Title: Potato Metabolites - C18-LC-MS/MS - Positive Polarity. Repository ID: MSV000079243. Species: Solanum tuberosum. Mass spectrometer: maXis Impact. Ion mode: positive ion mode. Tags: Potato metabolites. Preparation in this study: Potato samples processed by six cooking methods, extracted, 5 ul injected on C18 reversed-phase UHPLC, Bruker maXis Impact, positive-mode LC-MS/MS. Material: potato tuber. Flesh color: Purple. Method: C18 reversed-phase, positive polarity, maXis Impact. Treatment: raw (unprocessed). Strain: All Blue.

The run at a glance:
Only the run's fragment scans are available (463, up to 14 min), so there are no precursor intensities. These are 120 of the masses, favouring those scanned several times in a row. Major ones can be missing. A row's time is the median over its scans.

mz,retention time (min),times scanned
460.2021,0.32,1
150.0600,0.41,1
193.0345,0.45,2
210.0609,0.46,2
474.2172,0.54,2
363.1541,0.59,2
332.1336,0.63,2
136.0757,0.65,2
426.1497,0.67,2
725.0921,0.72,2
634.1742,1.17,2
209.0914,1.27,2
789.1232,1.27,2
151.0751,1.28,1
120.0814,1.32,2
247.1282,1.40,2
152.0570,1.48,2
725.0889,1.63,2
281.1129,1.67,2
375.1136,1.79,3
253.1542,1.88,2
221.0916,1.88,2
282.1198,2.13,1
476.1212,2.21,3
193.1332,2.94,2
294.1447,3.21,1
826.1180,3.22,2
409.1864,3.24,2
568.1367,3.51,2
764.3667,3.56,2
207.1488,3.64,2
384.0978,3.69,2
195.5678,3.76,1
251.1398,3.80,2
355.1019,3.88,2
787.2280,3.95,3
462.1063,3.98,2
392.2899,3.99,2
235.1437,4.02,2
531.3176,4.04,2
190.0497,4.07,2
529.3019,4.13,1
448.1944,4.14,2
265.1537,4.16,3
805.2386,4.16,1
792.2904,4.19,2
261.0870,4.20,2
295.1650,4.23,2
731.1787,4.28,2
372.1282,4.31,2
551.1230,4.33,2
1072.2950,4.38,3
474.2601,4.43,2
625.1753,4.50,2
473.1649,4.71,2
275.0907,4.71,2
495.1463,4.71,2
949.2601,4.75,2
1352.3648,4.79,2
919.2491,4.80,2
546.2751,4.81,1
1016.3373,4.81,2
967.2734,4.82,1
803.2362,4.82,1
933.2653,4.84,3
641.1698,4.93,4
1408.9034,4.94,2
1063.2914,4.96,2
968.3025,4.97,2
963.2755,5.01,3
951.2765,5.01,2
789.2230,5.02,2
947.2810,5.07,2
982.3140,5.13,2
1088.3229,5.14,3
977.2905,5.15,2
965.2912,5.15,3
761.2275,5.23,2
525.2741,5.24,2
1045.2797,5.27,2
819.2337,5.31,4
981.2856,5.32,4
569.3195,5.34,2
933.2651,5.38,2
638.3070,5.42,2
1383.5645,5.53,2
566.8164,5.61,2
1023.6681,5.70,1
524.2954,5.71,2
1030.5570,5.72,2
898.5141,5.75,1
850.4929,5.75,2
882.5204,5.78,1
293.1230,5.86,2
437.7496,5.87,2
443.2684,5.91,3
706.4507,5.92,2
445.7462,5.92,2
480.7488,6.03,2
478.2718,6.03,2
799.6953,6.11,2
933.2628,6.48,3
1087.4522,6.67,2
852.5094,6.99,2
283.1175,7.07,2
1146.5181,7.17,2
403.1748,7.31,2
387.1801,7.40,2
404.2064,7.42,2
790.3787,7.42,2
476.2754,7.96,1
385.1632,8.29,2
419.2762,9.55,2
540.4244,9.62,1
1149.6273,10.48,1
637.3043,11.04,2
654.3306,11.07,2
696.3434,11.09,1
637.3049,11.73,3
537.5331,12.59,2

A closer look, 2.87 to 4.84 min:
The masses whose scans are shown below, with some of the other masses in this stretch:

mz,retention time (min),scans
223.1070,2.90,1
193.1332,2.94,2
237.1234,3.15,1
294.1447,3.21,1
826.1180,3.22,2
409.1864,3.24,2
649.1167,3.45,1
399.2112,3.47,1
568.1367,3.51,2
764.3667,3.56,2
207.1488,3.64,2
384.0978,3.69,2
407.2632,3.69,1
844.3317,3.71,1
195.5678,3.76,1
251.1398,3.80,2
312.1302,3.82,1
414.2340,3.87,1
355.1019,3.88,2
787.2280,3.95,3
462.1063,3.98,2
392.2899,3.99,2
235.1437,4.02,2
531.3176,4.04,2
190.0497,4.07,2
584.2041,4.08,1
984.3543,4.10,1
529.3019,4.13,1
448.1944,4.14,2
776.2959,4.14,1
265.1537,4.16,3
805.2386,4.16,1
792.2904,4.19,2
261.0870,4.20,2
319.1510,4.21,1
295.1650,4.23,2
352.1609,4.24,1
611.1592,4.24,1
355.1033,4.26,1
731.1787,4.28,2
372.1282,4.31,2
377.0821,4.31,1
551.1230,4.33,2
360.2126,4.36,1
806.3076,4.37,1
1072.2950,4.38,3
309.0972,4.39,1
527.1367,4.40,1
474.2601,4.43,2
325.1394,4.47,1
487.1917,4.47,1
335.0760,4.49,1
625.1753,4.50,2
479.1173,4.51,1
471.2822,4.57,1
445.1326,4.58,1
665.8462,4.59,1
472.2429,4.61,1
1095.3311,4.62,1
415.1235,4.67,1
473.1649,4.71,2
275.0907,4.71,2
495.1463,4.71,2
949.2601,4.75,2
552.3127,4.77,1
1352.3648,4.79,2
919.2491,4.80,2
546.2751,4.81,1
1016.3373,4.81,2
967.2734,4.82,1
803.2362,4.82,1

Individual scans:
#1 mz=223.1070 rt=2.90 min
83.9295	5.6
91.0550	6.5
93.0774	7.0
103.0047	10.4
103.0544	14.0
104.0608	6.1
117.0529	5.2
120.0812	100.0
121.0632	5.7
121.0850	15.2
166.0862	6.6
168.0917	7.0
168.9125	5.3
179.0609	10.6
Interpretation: Ion C11H15N2O3+, likely [M+H]+ of C11H14N2O3; structure open. Confidence 0.99. Class: Carboxylic acids and derivatives.
Chance of each structure for C11H14N2O3 [M+H]+: Glycyl-phenylalanine, NCC(=O)NC(Cc1ccccc1)C(=O)O, p=26%; 2-(methylcarbamoylamino)-3-phenylpropanoic acid, CNC(=O)NC(Cc1ccccc1)C(=O)O, p=5%; none of these, p=69%
Annotated peaks: 91.0550 C7H7+; 103.0544 C8H7+; 120.0812 C8H10N+; 166.0862 C9H12NO2+ loss of C2H3NO

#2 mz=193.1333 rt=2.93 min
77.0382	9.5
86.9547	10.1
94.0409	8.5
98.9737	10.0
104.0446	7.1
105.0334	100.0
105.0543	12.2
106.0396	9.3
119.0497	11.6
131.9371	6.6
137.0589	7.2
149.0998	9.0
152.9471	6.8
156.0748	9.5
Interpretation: Ion C11H17N2O+, likely [M+H]+ of C11H16N2O; structure open. Confidence 0.89. Class: Benzene and substituted derivatives.
Chance of each structure for C11H16N2O [M+H]+: Aminobutyl benzamide, NCCCCNC(=O)c1ccccc1, p=5%; N-(1-aminoethyl)-N-ethylbenzamide, CCN(C(=O)c1ccccc1)C(C)N, p=5%; none of these, p=90%
Annotated peaks: 77.0382 C6H5+; 105.0334 C7H5O+ loss of C4H12N2; 119.0497 C8H7O+ loss of C3H10N2

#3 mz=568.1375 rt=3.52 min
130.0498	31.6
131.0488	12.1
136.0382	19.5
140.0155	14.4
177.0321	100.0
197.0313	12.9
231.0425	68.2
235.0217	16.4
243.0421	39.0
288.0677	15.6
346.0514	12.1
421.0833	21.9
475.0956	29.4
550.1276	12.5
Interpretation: Neutral losses: H2O to 550.1276. Small ions: 130.0498 C5H8NO3+. Tentative formulas, best first: C27H26N3O9S+, score 0.12.

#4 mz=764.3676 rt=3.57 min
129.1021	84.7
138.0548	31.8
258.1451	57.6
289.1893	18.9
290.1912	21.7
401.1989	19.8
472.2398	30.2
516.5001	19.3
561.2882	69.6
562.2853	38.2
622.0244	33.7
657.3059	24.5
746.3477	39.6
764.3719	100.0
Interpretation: Neutral losses: C8H13NO5 to 561.2882.

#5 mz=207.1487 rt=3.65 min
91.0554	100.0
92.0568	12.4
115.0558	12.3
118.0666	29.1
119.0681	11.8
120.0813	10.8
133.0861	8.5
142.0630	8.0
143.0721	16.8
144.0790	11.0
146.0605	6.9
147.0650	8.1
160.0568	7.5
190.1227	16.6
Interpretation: Ion formula C12H19N2O+; adduct and structure open. A better scan would help confirm this.

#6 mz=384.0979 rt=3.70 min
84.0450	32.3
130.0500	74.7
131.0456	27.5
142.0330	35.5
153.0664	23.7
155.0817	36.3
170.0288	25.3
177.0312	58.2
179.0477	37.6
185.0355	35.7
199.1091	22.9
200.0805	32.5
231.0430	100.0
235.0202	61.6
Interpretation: Small ions: 130.0500 C5H8NO3+, 84.0450 C4H6NO+.

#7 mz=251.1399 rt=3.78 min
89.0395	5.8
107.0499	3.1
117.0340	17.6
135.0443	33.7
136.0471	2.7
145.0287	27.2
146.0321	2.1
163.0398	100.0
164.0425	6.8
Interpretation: Tentatively Caffeoyl putrescin, NCCCCNC(=O)C=Cc1ccc(O)c(O)c1 or a related isomer (C13H18N2O3, [M+H]+). A better scan would help confirm this. Confidence 0.53.
Annotated peaks: 117.0340 C8H5O+; 135.0443 C8H7O2+; 163.0398 C9H7O3+ loss of C4H12N2

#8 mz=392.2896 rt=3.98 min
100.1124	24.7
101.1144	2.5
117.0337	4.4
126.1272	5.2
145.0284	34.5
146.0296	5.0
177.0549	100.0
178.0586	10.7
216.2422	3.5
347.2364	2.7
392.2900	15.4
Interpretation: Ion C22H38N3O3+, likely [M+H]+ of C22H37N3O3; structure open. Confidence 0.95.
Chance of each structure for C22H37N3O3 [M+H]+: COc1cc(C=CC(=O)N(CCCCN(C)C)CCCCN(C)C)ccc1O (in silico), p=21%; none of these, p=79%
Annotated peaks: 100.1124 C6H14N+; 117.0337 C8H5O+; 126.1272 C8H16N+; 145.0284 C9H5O2+; 177.0549 C10H9O3+; 392.2900 C22H38N3O3+ (precursor)

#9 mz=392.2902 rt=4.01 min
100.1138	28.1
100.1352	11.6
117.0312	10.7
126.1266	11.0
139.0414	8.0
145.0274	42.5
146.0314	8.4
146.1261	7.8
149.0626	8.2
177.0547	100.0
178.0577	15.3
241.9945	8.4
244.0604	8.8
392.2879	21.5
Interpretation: Ion C22H38N3O3+, likely [M+H]+ of C22H37N3O3; structure open. A better scan would help confirm this. Confidence 0.91.
Chance of each structure for C22H37N3O3 [M+H]+: COc1cc(C=CC(=O)N(CCCCN(C)C)CCCCN(C)C)ccc1O (in silico), p=19%; none of these, p=81%
Annotated peaks: 126.1266 C8H16N+; 145.0274 C9H5O2+; 177.0547 C10H9O3+; 392.2879 C22H38N3O3+ (precursor)

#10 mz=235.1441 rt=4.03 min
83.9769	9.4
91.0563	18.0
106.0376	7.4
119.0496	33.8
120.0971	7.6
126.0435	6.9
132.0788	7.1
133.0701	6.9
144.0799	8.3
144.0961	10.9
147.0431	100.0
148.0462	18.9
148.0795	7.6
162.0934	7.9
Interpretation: Likely Coumaroyl putrescin, NCCCCNC(=O)C=Cc1ccc(O)cc1 or a close isomer (C13H18N2O2, [M+H]+). Confidence 0.74.
Chance of each structure for C13H18N2O2 [M+H]+: Coumaroyl putrescin, NCCCCNC(=O)C=Cc1ccc(O)cc1, p=45%; none of these, p=55%
Annotated peaks: 119.0496 C8H7O+; 144.0799 C10H10N+ loss of C3H9NO2; 147.0431 C9H7O2+ loss of C4H12N2

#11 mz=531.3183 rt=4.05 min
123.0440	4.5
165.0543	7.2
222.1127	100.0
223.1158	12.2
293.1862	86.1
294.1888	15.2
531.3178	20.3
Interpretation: [M+H]+ of C28H42N4O6, probably Kukoamine A, O=C(CCc1ccc(O)c(O)c1)NCCCNCCCCNCCCNC(=O)CCc1ccc(O)c(O)c1. Confidence 0.80. Class: Phenols.
Chance of each structure for C28H42N4O6 [M+H]+: Kukoamine A, O=C(CCc1ccc(O)c(O)c1)NCCCNCCCCNCCCNC(=O)CCc1ccc(O)c(O)c1, p=80%; Kukoamine B, NCCCN(CCCCNCCCNC(=O)CCc1ccc(O)c(O)c1)C(=O)CCc1ccc(O)c(O)c1, p=14%; none of these, p=6%
Annotated peaks: 123.0440 C7H7O2+; 165.0543 C9H9O3+; 222.1127 C12H16NO3+; 293.1862 C16H25N2O3+; 531.3178 C28H43N4O6+ (precursor)

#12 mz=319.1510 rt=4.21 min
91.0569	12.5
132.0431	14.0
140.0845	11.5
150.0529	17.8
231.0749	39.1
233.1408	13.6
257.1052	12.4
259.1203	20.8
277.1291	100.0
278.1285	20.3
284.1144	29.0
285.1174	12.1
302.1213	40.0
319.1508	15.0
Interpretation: Tentative composition C14H19N6O3+. A better scan would help confirm this. Confidence 0.73.
Annotated peaks: 132.0431 C6H4N4+•; 150.0529 C6H6N4O+•; 233.1408 C12H17N4O+ loss of C2H2N2O2; 277.1291 C13H17N4O3+ loss of CH2N2; 284.1144 C14H14N5O2+ loss of H2O + NH3; 319.1508 C14H19N6O3+ (precursor)

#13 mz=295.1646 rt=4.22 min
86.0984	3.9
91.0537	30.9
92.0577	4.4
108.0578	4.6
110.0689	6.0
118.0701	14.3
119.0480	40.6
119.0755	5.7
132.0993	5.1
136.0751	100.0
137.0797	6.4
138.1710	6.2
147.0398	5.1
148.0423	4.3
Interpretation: Ion C15H23N2O4+, likely [M+H]+ of C15H22N2O4; structure open. Confidence 0.98. Class: Carboxylic acids and derivatives.
Chance of each structure for C15H22N2O4 [M+H]+: CCCCC(NC(=O)C(N)Cc1ccc(O)cc1)C(=O)O, p=13%; H-Tyr-Leu-OH, CC(C)CC(NC(=O)C(N)Cc1ccc(O)cc1)C(=O)O, p=4%; none of these, p=83%
Annotated peaks: 91.0537 C7H7+; 136.0751 C8H10NO+; 147.0398 C4H7N2O4+

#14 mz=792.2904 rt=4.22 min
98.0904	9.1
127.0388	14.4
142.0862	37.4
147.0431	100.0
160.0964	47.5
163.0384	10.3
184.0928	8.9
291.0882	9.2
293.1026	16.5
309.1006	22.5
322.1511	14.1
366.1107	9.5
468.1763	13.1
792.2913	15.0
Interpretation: Tentative composition C34H50NO20+. Confidence 0.55.
Annotated peaks: 127.0388 C6H7O3+; 147.0431 C9H7O2+; 160.0964 C7H14NO3+; 163.0384 C9H7O3+; 293.1026 C15H17O6+; 309.1006 C18H15NO4+•; 322.1511 C13H24NO8+; 366.1107 C24H16NO3+; 792.2913 C34H50NO20+ (precursor)

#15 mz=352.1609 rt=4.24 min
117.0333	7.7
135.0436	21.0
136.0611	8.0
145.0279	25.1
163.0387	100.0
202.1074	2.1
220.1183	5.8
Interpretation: No annotation.

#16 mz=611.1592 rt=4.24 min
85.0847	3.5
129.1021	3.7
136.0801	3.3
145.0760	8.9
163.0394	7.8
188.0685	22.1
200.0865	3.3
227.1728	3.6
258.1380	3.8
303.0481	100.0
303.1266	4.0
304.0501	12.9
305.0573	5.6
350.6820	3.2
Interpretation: Ion formula C27H31O16+; adduct and structure open. Confidence 1.00. Class: Flavonoids.
Annotated peaks: 163.0394 C9H7O3+; 303.0481 C15H11O7+

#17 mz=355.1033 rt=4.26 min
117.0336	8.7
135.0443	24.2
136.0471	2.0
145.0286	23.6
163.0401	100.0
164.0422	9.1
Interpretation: Ion formula C16H19O9+; adduct and structure open. A better scan would help confirm this.

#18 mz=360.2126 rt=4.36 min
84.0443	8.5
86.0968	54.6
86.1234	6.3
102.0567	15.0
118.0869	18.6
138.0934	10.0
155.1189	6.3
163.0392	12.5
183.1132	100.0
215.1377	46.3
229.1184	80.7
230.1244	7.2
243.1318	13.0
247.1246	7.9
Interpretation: Ion C16H30N3O6+, likely [M+H]+ of C16H29N3O6; structure open. Confidence 0.97.
Chance of each structure for C16H29N3O6 [M+H]+: Ile-Glu-Val, CCC(C)C(N)C(=O)NC(CCC(=O)O)C(=O)NC(C(=O)O)C(C)C, p=11%; Leu-Glu-Val, CC(C)CC(N)C(=O)NC(CCC(=O)O)C(=O)NC(C(=O)O)C(C)C, p=6%; none of these, p=83%
Annotated peaks: 84.0443 C4H6NO+; 86.0968 C5H12N+; 118.0869 C5H12NO2+; 163.0392 C9H7O3+; 183.1132 C9H15N2O2+; 215.1377 C10H19N2O3+; 229.1184 C10H17N2O4+

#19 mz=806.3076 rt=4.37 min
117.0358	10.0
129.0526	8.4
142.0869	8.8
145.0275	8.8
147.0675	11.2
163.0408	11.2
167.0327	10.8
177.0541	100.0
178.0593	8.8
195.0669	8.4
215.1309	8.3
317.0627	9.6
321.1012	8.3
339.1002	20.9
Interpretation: Small ions: 142.0869 C7H12NO2+.

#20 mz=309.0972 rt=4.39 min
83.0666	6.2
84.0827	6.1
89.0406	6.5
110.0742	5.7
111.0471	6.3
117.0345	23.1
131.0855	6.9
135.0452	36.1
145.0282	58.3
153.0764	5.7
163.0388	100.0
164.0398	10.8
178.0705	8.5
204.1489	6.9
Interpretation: Ion formula C15H17O7+; adduct and structure open. A better scan would help confirm this. Confidence 0.97.
Annotated peaks: 131.0855 C10H11+; 145.0282 C9H5O2+; 163.0388 C9H7O3+

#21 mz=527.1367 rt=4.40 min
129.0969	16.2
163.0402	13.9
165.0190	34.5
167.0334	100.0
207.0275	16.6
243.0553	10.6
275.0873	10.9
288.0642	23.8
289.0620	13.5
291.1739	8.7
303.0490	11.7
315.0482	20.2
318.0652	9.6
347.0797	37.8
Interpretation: Tentative composition C23H27O14+. A better scan would help confirm this. Confidence 0.69.
Annotated peaks: 165.0190 C8H5O4+; 167.0334 C8H7O4+; 207.0275 C10H7O5+; 288.0642 C15H12O6+•; 303.0490 C15H11O7+; 315.0482 C16H11O7+; 347.0797 C10H19O13+

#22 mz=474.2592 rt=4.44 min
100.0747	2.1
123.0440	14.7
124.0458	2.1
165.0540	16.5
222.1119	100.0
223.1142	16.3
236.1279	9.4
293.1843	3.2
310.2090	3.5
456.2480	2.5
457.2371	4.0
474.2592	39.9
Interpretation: [M+H]+ of C25H35N3O6, probably Di-dihydrocaffeoyl spermidine, O=C(CCc1ccc(O)c(O)c1)NCCCCNCCCNC(=O)CCc1ccc(O)c(O)c1. Confidence 0.80. Class: Phenols.
Chance of each structure for C25H35N3O6 [M+H]+: Di-dihydrocaffeoyl spermidine, O=C(CCc1ccc(O)c(O)c1)NCCCCNCCCNC(=O)CCc1ccc(O)c(O)c1, p=80%; NCCCCN(CCCNC(=O)CCc1ccc(O)c(O)c1)C(=O)CCc1ccc(O)c(O)c1, p=6%; NCCCNCCCCN(C(=O)CCc1ccc(O)c(O)c1)C(=O)CCc1ccc(O)c(O)c1, p=3%; NCCCN(CCCCNC(=O)CCc1ccc(O)c(O)c1)C(=O)CCc1ccc(O)c(O)c1, p=3%; none of these, p=8%
Annotated peaks: 123.0440 C7H7O2+; 165.0540 C9H9O3+; 222.1119 C12H16NO3+; 236.1279 C13H18NO3+; 474.2592 C25H36N3O6+ (precursor)

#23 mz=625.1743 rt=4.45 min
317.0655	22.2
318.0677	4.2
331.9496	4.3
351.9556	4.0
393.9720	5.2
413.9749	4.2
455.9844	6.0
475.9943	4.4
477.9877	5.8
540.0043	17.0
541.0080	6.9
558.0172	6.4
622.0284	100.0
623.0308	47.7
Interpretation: Ion formula C28H33O16+; adduct and structure open. Much of the strong signal is not assigned to this ion.

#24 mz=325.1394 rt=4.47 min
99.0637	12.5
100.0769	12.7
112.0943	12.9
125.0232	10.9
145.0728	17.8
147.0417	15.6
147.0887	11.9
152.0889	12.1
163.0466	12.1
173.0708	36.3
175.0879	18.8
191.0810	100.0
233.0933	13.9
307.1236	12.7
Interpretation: Ion C15H21N2O6+, likely [M+H]+ of C15H20N2O6; structure open. Confidence 0.79.
Chance of each structure for C15H20N2O6 [M+H]+: Quinoxalinedione + 2Methyl +, Cc1cc2[nH]c(=O)c(=O)n(CC(O)C(O)C(O)CO)c2cc1C, p=44%; Cc1cc2[nH]c(=O)c(=O)n(C(O)C(O)C(O)CCO)c2cc1C (in silico), p=8%; none of these, p=48%
Annotated peaks: 125.0232 C6H5O3+; 173.0708 C10H9N2O+; 191.0810 C10H11N2O2+

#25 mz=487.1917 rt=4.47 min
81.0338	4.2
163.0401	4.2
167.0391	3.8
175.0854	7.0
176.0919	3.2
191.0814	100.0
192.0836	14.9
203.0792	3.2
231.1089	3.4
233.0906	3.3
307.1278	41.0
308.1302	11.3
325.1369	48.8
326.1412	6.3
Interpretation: Ion C21H31N2O11+, likely [M+H]+ of C21H30N2O11; structure open. Confidence 0.83.
Annotated peaks: 81.0338 C5H5O+; 175.0854 C10H11N2O+; 191.0814 C10H11N2O2+; 307.1278 C15H19N2O5+

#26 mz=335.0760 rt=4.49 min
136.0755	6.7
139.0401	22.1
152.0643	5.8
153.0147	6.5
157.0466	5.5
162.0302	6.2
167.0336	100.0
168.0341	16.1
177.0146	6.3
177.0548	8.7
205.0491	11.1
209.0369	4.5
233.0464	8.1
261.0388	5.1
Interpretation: Ion formula C16H15O8+; adduct and structure open. A better scan would help confirm this. Confidence 0.92.
Chance of each structure for C16H14O8 [M+H]+: Cc1c(O)cc2c(c1O)C(=O)C(O)C(c1cc(O)c(O)c(O)c1)O2, p=12%; O=COc1c(O)cc(C2Oc3cc(O)cc(O)c3CC2O)cc1O, p=8%; none of these, p=80%
Annotated peaks: 167.0336 C8H7O4+; 177.0548 C10H9O3+; 205.0491 C11H9O4+; 261.0388 C13H9O6+ loss of C3H6O2

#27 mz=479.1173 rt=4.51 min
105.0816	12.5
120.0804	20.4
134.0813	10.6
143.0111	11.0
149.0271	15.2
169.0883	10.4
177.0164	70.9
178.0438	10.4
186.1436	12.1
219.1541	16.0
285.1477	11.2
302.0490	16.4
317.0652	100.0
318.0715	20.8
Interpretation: Neutral losses: C6H10O5 to 317.0652. Small ions: 134.0813 C5H12NO3+, 120.0804 C8H10N+.

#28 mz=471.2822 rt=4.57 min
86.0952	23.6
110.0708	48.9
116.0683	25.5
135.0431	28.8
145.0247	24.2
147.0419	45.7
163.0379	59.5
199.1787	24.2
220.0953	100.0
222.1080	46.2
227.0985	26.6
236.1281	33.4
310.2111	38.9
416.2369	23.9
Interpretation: Small ions: 110.0708 C5H8N3+.

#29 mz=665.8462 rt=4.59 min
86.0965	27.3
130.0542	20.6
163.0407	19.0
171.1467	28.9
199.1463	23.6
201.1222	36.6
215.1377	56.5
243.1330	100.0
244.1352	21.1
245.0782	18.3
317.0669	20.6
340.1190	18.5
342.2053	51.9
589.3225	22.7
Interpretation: Small ions: 86.0965 C5H12N+.

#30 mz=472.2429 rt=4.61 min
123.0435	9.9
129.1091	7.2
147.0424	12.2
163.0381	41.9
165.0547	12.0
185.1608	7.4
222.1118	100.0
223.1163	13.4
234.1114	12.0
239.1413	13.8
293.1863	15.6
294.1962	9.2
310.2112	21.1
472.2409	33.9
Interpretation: Tentatively O=C(C=Cc1ccc(O)c(O)c1)NCCCCNCCCNC(=O)CCc1ccc(O)c(O)c1 (C25H33N3O6, [M+H]+). Confidence 0.57. Class: Phenols.
Chance of each structure for C25H33N3O6 [M+H]+: O=C(C=Cc1ccc(O)c(O)c1)NCCCCNCCCNC(=O)CCc1ccc(O)c(O)c1, p=57%; none of these, p=43%
Annotated peaks: 123.0435 C7H7O2+; 147.0424 C7H5N3O+•; 163.0381 C9H7O3+; 165.0547 C9H9O3+; 222.1118 C12H16NO3+; 234.1114 C13H16NO3+; 239.1413 C15H17N3+•; 293.1863 C16H25N2O3+; 294.1962 C19H24N3+; 310.2112 C16H28N3O3+; 472.2409 C25H34N3O6+ (precursor)

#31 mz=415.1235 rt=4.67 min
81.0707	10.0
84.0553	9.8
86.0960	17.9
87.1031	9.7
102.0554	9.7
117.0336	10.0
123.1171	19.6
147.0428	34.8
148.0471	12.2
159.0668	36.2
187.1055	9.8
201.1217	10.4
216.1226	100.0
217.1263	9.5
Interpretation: Small ions: 123.1171 C9H15+, 102.0554 C4H8NO2+, 86.0960 C5H12N+, 84.0553 C3H6N3+, 81.0707 C6H9+.

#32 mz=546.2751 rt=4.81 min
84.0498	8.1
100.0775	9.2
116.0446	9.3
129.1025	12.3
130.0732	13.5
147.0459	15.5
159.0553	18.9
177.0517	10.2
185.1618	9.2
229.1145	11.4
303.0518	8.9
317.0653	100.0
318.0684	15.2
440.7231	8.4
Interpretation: Small ions: 129.1025 C6H13N2O+.

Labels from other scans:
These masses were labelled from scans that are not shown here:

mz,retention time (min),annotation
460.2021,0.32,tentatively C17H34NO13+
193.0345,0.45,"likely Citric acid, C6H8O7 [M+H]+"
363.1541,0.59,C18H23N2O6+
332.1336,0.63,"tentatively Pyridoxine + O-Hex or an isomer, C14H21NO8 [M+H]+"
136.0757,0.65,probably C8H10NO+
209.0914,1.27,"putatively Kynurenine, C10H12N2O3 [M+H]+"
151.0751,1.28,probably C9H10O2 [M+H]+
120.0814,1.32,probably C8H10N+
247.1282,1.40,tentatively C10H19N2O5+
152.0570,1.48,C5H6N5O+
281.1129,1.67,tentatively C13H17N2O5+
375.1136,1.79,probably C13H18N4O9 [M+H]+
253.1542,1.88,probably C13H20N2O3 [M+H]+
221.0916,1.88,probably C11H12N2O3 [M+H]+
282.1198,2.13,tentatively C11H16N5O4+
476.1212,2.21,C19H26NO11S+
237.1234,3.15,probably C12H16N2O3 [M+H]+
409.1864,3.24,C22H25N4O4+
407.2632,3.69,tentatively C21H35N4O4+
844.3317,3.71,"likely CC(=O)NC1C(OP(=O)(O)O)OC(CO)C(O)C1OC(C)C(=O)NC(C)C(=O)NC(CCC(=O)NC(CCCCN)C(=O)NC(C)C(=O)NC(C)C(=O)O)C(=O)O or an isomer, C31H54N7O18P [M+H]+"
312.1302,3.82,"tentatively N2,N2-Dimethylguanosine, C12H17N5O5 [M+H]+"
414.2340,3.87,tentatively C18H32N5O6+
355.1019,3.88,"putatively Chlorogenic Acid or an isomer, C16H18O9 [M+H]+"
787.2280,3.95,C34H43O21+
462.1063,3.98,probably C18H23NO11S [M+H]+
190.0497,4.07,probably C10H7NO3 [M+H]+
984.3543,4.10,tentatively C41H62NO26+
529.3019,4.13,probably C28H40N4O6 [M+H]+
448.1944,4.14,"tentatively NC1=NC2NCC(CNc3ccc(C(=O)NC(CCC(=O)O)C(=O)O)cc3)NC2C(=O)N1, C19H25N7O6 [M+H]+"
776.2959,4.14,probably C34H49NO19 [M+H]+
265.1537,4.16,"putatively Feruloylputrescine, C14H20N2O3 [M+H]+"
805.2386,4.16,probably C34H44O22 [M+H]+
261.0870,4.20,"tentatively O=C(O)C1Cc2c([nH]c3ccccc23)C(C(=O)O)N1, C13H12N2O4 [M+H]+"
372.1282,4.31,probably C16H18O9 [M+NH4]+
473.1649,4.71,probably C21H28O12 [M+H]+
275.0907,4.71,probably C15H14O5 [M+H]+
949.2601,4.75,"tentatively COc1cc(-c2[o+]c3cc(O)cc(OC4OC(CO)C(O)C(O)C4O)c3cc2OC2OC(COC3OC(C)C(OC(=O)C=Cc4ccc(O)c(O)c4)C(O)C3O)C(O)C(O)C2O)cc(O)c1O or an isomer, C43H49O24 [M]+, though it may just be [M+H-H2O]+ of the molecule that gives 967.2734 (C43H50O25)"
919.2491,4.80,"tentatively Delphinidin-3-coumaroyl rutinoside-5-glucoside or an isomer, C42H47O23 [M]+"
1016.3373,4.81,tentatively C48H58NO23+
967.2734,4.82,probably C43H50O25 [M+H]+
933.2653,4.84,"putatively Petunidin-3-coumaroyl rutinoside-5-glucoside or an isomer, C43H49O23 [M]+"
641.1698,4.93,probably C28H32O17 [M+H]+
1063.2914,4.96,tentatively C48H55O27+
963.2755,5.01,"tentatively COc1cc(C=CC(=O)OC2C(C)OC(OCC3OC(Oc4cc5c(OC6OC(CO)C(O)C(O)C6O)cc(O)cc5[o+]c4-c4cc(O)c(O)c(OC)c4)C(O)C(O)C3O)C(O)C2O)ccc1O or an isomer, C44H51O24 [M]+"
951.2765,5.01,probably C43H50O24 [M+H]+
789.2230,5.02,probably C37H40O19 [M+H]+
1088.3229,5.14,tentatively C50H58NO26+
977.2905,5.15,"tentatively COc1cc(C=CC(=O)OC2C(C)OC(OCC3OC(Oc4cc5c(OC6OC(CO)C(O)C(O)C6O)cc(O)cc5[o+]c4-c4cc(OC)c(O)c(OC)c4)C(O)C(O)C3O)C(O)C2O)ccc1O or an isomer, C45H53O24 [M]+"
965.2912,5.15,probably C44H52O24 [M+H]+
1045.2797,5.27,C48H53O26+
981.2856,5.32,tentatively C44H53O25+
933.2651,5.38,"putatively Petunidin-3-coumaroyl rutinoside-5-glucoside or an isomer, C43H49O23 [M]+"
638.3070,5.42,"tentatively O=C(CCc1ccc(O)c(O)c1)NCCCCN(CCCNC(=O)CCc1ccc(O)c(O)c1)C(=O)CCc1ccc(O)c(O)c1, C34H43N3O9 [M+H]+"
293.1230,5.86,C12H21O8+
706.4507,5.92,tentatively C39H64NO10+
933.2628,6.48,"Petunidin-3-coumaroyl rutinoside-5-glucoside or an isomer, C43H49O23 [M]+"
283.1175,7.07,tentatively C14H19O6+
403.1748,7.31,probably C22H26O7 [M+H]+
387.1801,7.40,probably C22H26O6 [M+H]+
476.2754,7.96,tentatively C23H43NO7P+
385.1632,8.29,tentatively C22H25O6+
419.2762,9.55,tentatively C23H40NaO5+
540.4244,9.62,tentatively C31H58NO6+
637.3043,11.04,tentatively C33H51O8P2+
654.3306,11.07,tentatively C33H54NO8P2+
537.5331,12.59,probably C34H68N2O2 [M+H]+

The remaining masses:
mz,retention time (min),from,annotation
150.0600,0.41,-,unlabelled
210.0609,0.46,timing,probably [M+NH4]+ of the molecule that gives 193.0345 (likely Citric acid)
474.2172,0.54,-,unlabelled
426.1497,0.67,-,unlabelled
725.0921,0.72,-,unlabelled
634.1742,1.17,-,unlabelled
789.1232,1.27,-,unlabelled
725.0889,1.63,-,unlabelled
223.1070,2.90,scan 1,probably C11H14N2O3 [M+H]+
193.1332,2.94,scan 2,probably C11H16N2O [M+H]+
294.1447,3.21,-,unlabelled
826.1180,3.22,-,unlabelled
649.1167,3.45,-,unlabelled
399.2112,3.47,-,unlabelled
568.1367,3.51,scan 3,unlabelled
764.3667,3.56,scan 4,unlabelled
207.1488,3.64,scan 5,probably C12H19N2O+
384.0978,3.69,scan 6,unlabelled
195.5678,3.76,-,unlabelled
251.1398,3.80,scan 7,"tentatively Caffeoyl putrescin or an isomer, C13H18N2O3 [M+H]+"
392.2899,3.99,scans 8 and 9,probably C22H37N3O3 [M+H]+
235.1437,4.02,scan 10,"likely Coumaroyl putrescin or an isomer, C13H18N2O2 [M+H]+"
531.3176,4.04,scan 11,"likely Kukoamine A, C28H42N4O6 [M+H]+"
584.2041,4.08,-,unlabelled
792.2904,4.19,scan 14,tentatively C34H50NO20+
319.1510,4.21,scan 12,tentatively C14H19N6O3+
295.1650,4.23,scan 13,probably C15H22N2O4 [M+H]+
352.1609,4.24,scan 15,unlabelled
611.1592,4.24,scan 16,C27H31O16+
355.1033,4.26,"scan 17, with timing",probably [M+H]+ of the molecule that gives 372.1282 (C16H18O9)
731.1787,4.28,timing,probably [2M+Na]+ of the molecule that gives 372.1282 (C16H18O9)
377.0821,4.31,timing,probably [M+Na]+ of the molecule that gives 372.1282 (C16H18O9)
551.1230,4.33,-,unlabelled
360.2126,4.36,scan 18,probably C16H29N3O6 [M+H]+
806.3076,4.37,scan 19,unlabelled
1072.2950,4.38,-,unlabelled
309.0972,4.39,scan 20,probably C15H17O7+
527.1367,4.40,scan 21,tentatively C23H27O14+
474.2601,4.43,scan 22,"likely Di-dihydrocaffeoyl spermidine, C25H35N3O6 [M+H]+"
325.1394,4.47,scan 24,probably C15H20N2O6 [M+H]+
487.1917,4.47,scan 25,probably C21H30N2O11 [M+H]+
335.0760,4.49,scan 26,probably C16H15O8+
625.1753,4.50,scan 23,probably C28H33O16+ (the spectrum may be mixed)
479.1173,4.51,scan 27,unlabelled
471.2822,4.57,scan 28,unlabelled
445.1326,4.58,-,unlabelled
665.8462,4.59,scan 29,unlabelled
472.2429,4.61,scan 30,"tentatively O=C(C=Cc1ccc(O)c(O)c1)NCCCCNCCCNC(=O)CCc1ccc(O)c(O)c1, C25H33N3O6 [M+H]+"
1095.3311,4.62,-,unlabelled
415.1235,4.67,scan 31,unlabelled
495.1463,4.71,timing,probably [M+Na]+ of the molecule that gives 473.1649 (C21H28O12)
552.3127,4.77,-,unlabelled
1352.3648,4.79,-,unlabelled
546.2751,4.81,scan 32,unlabelled
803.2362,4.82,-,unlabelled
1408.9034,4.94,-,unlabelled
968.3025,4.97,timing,probably [M+NH4]+ of the molecule that gives 951.2765 (C43H50O24)
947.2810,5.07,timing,probably [M+H-H2O]+ of the molecule that gives 965.2912 (C44H52O24)
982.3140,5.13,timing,probably [M+NH4]+ of the molecule that gives 965.2912 (C44H52O24)
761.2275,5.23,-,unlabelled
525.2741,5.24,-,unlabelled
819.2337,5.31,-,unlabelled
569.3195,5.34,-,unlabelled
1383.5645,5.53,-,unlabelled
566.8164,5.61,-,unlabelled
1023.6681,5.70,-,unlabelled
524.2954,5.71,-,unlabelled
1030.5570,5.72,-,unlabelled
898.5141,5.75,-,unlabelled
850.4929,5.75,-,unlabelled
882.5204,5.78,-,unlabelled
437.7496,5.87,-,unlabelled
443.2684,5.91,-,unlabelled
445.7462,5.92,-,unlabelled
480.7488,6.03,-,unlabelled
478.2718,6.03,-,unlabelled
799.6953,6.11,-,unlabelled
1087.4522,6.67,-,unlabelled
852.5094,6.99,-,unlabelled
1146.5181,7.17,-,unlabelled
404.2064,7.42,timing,probably [M+NH4]+ of the molecule that gives 387.1801 (C22H26O6)
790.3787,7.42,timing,probably [2M+NH4]+ of the molecule that gives 387.1801 (C22H26O6)
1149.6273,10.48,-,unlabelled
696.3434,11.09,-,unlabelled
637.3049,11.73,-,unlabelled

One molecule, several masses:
- At 0.45 min, 2 masses probably come from one molecule, likely Citric acid (C6H8O7): 193.0345 [M+H]+ and 210.0609 [M+NH4]+.
- At 4.31 min, 4 masses probably come from one molecule, C16H18O9: 372.1282 [M+NH4]+, 355.1033 [M+H]+, 377.0821 [M+Na]+ and 731.1787 [2M+Na]+.
- At 4.71 min, 2 masses probably come from one molecule, C21H28O12: 473.1649 [M+H]+ and 495.1463 [M+Na]+.
- At 5.01 min, 2 masses probably come from one molecule, C43H50O24: 951.2765 [M+H]+ and 968.3025 [M+NH4]+.
- At 5.15 min, 3 masses probably come from one molecule, C44H52O24: 965.2912 [M+H]+, 982.3140 [M+NH4]+ and 947.2810 [M+H-H2O]+.
- At 7.40 min, 3 masses probably come from one molecule, C22H26O6: 387.1801 [M+H]+, 404.2064 [M+NH4]+ and 790.3787 [2M+NH4]+.